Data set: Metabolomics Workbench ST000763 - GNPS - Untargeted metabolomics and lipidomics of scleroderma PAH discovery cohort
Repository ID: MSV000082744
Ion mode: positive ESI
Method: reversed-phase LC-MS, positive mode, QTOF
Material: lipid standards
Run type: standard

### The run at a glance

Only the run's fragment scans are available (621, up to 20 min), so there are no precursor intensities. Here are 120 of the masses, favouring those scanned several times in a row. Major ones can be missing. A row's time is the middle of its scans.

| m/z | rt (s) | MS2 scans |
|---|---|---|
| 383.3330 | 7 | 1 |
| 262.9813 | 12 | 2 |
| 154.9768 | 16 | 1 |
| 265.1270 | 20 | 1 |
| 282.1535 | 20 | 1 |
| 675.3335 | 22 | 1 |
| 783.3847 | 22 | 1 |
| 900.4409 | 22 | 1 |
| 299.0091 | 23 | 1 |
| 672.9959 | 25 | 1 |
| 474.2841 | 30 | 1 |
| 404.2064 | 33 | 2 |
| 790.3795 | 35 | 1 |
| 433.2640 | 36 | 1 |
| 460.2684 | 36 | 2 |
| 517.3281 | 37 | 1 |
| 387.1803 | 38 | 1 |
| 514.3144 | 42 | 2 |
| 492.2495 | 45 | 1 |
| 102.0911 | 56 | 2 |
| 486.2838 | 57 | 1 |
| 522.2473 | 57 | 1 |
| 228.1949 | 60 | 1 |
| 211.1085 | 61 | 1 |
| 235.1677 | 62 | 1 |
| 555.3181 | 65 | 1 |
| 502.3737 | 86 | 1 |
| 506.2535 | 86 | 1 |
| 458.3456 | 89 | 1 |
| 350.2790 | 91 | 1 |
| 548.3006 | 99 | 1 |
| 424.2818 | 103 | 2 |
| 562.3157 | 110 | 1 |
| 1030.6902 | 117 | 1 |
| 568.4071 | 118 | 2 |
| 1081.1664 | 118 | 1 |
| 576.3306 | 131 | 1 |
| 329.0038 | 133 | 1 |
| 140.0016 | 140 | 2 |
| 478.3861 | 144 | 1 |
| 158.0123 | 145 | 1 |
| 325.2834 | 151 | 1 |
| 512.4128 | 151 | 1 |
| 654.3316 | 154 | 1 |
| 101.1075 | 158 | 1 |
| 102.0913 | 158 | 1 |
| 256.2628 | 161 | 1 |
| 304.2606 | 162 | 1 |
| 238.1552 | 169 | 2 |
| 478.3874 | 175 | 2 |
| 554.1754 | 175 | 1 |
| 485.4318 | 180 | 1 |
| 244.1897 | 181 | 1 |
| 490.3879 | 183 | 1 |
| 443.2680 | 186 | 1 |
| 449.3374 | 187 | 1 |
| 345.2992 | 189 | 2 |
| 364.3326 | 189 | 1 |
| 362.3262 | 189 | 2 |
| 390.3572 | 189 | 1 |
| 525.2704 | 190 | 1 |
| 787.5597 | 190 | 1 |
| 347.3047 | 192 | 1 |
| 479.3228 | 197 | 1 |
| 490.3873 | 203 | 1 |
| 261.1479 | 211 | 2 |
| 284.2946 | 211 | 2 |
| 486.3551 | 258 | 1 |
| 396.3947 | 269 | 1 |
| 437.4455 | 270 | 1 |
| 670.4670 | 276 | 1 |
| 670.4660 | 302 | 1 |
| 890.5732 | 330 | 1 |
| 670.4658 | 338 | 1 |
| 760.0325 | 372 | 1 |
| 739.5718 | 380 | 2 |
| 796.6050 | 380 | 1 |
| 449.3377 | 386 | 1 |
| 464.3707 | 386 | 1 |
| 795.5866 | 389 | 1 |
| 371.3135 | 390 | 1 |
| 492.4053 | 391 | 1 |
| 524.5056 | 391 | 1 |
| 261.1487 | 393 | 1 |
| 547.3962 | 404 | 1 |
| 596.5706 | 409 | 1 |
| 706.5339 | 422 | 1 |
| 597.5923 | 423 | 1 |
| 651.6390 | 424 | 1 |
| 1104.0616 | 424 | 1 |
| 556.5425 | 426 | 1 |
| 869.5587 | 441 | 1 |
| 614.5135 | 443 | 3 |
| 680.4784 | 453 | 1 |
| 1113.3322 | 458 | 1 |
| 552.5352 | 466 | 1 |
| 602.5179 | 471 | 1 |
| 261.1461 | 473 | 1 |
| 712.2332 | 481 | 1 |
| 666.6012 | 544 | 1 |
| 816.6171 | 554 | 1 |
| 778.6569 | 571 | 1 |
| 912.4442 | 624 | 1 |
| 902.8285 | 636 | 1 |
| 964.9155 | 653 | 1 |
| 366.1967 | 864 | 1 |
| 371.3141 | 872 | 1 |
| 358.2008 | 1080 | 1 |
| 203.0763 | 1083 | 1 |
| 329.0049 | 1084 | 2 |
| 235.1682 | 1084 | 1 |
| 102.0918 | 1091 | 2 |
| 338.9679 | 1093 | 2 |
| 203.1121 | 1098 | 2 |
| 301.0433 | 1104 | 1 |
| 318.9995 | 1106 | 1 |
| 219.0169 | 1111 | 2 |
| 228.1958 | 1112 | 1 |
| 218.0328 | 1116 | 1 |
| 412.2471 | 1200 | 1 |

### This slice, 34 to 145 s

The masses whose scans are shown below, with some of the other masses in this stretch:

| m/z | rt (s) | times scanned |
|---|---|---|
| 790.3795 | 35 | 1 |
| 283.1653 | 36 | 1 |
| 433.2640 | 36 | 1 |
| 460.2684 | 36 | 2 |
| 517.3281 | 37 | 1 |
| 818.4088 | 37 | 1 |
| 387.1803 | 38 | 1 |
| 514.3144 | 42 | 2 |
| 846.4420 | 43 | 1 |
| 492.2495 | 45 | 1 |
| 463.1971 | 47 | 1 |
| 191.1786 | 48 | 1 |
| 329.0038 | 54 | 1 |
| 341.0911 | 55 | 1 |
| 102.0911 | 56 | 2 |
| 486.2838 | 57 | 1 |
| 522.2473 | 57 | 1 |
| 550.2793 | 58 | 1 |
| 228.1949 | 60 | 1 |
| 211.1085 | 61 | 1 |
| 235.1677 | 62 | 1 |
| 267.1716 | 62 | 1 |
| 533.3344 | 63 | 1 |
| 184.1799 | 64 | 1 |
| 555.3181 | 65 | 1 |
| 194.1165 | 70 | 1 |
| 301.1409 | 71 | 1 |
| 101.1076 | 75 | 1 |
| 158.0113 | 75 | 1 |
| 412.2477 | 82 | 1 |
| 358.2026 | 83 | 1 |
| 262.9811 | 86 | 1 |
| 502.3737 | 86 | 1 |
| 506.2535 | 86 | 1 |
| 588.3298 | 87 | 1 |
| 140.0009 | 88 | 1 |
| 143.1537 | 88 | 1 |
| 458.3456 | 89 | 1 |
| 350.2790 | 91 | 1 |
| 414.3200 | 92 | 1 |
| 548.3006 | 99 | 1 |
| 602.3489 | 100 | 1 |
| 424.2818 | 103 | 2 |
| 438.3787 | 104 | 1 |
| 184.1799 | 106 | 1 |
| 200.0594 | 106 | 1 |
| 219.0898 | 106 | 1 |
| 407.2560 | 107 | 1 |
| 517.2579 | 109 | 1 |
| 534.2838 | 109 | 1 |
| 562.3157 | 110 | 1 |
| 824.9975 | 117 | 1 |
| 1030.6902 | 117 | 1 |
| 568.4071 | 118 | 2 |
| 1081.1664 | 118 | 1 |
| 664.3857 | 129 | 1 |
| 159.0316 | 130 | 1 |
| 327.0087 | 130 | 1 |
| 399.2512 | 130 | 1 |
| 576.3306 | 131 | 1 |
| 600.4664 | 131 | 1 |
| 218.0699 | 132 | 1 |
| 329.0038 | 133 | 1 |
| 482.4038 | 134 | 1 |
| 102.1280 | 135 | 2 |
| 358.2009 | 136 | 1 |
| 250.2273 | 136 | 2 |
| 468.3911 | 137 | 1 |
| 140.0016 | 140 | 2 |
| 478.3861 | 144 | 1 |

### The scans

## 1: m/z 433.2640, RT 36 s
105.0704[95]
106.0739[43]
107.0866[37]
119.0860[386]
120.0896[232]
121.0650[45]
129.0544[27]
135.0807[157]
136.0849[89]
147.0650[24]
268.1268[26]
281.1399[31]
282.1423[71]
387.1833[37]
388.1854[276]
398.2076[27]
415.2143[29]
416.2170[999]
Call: By mass alone: 119.0860 C9H11+, 105.0704 C8H9+.

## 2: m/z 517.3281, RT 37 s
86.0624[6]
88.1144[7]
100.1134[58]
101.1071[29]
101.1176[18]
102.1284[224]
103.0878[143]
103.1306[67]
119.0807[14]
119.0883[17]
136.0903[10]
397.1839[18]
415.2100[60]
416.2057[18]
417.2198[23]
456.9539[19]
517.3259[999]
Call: By mass alone: 119.0807 C4H11N2O2+, 103.0878 C4H11N2O+, 102.1284 C6H16N+, 101.1071 C5H13N2+, 100.1134 C6H14N+. Ranked ion formulas (unconfirmed): C29H45N2O6+, score 0.08.

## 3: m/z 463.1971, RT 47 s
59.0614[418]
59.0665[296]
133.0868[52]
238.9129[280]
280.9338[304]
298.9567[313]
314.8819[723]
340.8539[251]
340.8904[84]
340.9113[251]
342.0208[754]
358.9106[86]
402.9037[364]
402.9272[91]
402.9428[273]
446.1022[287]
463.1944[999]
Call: By mass alone: 133.0868 C6H13O3+, 59.0614 C2H7N2+.

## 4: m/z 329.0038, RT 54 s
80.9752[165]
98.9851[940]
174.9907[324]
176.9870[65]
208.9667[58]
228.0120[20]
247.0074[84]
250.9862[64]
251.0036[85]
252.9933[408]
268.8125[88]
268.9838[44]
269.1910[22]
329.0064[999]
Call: Reads as inorganic or metal-containing ion. Estimated probability 0.80.

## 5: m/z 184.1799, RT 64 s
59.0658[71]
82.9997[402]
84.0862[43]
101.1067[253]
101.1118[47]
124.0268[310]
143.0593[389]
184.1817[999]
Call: Tentative composition C10H22N3+. Another ion of the same compound would help confirm this.

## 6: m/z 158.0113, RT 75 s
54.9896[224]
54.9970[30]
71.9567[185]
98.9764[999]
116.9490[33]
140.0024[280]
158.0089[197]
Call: Reads as inorganic or metal-containing ion. Estimated probability 0.80.

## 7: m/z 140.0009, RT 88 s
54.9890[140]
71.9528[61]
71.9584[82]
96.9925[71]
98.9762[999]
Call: Reads as inorganic or metal-containing ion. Estimated probability 0.80.

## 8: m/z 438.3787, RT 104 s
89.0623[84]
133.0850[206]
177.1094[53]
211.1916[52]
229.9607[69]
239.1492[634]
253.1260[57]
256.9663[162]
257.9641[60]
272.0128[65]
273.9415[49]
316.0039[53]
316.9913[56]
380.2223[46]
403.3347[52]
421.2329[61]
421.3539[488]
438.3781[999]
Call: Tentative composition C23H52NO6+. Estimated probability 0.81.
Fragment ions:
  m/z 239.1492 C10H23O6+
  m/z 421.3539 C23H49O6+
  m/z 438.3781 C23H52NO6+ (precursor)

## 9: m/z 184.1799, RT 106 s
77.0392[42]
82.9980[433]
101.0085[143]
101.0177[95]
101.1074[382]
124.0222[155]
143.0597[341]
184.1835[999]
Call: By mass alone: 101.1074 C5H13N2+.

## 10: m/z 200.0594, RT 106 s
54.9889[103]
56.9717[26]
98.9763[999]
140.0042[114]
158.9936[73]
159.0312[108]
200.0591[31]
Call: Probably not a sample metabolite as such: calcium adduct ion, CaC7H14NO3+. Estimated probability 0.58.

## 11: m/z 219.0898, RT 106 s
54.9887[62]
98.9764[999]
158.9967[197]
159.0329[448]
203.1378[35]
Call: Reads as metal adduct ion. Estimated probability 0.71.

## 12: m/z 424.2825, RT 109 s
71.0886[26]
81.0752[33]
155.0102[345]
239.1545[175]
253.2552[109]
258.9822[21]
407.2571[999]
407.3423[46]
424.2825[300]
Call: Mass differences fit NH3 to 407.2571. Ranked ion formulas (unconfirmed): C20H43NO6P+, score 0.56. If C20H43NO6P+: assigned ions: 407.2571 C20H40O6P+, 155.0102 C3H8O5P+.

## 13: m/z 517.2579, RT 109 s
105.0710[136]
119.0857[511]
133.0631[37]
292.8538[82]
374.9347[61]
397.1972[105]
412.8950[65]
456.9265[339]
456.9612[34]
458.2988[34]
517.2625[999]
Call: By mass alone: 119.0857 C9H11+, 105.0710 C8H9+.

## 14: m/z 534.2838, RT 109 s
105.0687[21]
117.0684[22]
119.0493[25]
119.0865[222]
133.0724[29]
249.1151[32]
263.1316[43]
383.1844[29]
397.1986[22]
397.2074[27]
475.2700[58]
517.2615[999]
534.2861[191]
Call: Mass differences fit NH3 to 517.2615. By mass alone: 119.0865 C9H11+.

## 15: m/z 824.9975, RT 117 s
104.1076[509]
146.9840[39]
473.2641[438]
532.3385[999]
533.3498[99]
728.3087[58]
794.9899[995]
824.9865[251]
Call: Mass differences fit CH2O to 794.9899. By mass alone: 104.1076 C5H14NO+.

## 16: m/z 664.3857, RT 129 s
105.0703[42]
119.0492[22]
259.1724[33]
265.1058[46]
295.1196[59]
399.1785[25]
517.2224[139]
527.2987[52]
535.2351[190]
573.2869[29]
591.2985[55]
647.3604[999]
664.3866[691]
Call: Mass differences fit NH3 to 647.3604.

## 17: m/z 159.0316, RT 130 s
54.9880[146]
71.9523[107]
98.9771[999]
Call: Reads as inorganic or metal-containing ion. Estimated probability 0.80.

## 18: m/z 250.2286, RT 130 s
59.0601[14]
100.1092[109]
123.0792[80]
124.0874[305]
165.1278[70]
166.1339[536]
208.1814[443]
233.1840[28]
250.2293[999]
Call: Likely formula C15H27N3 ([M+H]+, ion C15H28N3+). Estimated probability 0.86.
Fragment ions:
  m/z 123.0792 C6H9N3+•
  m/z 124.0874 C6H10N3+
  m/z 166.1339 C9H16N3+
  m/z 208.1814 C12H22N3+
  m/z 250.2293 C15H28N3+ (precursor)

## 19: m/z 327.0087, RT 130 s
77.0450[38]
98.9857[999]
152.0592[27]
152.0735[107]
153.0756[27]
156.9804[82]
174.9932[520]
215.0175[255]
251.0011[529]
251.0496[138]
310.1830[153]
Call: Tentative composition C9H19Cl3O4P+.

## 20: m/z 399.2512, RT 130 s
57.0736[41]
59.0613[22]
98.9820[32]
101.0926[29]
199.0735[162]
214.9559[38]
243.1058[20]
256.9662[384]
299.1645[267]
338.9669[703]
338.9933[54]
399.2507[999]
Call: Tentative composition C18H40O7P+.

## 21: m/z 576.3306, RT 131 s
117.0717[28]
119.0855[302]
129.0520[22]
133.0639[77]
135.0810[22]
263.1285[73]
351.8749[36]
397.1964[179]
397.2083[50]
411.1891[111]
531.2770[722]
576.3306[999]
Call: Mass differences fit C2H7N to 531.2770. By mass alone: 119.0855 C9H11+.

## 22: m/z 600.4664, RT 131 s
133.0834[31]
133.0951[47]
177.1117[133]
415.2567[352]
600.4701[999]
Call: Likely Polidocanol, CCCCCCCCCCCCOCCOCCOCCOCCOCCOCCOCCOCCOCCO or a close isomer (C30H62O10, [M+NH4]+). Estimated probability 0.72. Likely class: Organooxygen compounds.
Fragment ions:
  m/z 177.1117 C8H17O4+
  m/z 415.2567 C18H39O10+
  m/z 600.4701 C30H66NO10+ (precursor)

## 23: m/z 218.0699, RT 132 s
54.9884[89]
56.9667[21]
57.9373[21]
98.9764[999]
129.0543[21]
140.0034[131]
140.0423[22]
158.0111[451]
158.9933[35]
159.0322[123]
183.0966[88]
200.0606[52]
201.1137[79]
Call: Probably not a sample metabolite as such: calcium adduct ion, CaC7H16NO4+. Estimated probability 0.62.

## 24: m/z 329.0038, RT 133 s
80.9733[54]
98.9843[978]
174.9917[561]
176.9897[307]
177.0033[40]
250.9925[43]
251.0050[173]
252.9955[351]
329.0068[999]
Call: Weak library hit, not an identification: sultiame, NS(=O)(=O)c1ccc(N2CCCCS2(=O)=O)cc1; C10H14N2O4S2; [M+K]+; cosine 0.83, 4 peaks.

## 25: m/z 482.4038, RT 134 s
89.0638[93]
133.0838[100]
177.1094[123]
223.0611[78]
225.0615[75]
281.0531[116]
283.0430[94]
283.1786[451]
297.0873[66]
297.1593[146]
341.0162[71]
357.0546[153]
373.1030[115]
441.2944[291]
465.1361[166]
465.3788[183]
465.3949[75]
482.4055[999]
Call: Tentative composition C25H56NO7+. A better scan would help confirm this.

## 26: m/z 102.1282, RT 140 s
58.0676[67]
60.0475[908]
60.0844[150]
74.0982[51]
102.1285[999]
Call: Tentative composition C6H16N+.

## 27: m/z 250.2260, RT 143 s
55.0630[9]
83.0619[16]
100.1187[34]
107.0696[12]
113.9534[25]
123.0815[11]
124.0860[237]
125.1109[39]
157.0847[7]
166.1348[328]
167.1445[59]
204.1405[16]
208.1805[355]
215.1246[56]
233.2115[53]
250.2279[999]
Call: Mass differences fit C3H6 to 208.1805.

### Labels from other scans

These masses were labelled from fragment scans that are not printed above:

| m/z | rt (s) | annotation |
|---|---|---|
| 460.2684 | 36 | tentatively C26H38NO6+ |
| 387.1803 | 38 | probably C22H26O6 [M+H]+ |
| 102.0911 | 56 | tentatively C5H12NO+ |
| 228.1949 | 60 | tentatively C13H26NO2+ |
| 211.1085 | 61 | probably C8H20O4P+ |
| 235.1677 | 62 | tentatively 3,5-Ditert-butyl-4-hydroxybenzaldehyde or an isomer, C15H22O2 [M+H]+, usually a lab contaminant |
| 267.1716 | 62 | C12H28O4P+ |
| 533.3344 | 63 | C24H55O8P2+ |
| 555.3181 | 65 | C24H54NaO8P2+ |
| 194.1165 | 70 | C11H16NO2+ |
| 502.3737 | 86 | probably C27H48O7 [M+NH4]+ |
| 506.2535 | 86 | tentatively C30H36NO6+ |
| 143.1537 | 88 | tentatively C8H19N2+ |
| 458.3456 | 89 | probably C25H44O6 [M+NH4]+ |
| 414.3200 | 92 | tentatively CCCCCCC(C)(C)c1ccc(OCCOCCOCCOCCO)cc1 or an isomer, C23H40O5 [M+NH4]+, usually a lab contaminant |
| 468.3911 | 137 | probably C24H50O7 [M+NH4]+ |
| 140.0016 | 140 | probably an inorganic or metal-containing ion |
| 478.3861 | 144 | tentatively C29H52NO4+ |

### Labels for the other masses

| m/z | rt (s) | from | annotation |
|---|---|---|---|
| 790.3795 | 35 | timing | probably [2M+NH4]+ of the molecule that gives 387.1803 (C22H26O6) |
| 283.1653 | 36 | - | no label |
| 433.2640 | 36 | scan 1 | no label |
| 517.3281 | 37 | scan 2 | no label |
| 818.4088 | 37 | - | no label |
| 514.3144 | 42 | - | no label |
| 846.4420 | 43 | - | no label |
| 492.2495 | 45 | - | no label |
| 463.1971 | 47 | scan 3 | no label |
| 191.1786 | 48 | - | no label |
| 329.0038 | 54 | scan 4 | probably an inorganic or metal-containing ion |
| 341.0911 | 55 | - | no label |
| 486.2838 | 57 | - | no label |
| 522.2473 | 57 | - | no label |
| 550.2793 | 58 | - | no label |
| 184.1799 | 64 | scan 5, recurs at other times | tentatively C10H22N3+ (perhaps background, or a peak's tail) |
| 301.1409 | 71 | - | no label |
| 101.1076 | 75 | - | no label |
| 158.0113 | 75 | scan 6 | probably an inorganic or metal-containing ion |
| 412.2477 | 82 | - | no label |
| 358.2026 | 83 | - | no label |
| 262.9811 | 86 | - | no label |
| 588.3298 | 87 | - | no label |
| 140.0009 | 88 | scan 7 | probably an inorganic or metal-containing ion |
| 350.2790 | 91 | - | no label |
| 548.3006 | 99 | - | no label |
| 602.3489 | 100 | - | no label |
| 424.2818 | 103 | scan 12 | no label |
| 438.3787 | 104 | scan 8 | tentatively C23H52NO6+ |
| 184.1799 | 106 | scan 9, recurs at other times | no label (perhaps background, or a peak's tail) |
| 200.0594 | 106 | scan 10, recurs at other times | probably a calcium adduct ion (perhaps background, or a peak's tail) |
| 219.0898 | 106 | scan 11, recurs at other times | probably a metal adduct ion (perhaps background, or a peak's tail) |
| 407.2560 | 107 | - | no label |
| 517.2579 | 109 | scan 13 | no label |
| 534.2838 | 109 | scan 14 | no label |
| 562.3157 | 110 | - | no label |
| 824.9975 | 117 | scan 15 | no label |
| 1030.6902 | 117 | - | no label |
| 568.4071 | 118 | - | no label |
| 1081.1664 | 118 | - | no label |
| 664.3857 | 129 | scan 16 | no label |
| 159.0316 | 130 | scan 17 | probably an inorganic or metal-containing ion |
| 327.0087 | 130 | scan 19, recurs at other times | tentatively C9H19Cl3O4P+ (perhaps background, or a peak's tail) |
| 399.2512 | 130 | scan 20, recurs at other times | tentatively C18H40O7P+ (perhaps background, or a peak's tail) |
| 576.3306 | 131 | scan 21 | no label |
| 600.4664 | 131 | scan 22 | likely Polidocanol or an isomer, C30H62O10 [M+NH4]+, usually a lab contaminant |
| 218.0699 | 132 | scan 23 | probably a calcium adduct ion |
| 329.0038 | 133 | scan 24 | no label |
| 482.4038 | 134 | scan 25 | tentatively C25H56NO7+ |
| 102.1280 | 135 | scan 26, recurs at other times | tentatively C6H16N+ (perhaps background, or a peak's tail) |
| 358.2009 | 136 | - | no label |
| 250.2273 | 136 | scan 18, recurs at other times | probably C15H27N3 [M+H]+ (perhaps background, or a peak's tail) |

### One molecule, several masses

- At 38 s, 2 masses probably come from one molecule, C22H26O6: 387.1803 [M+H]+ and 790.3795 [2M+NH4]+.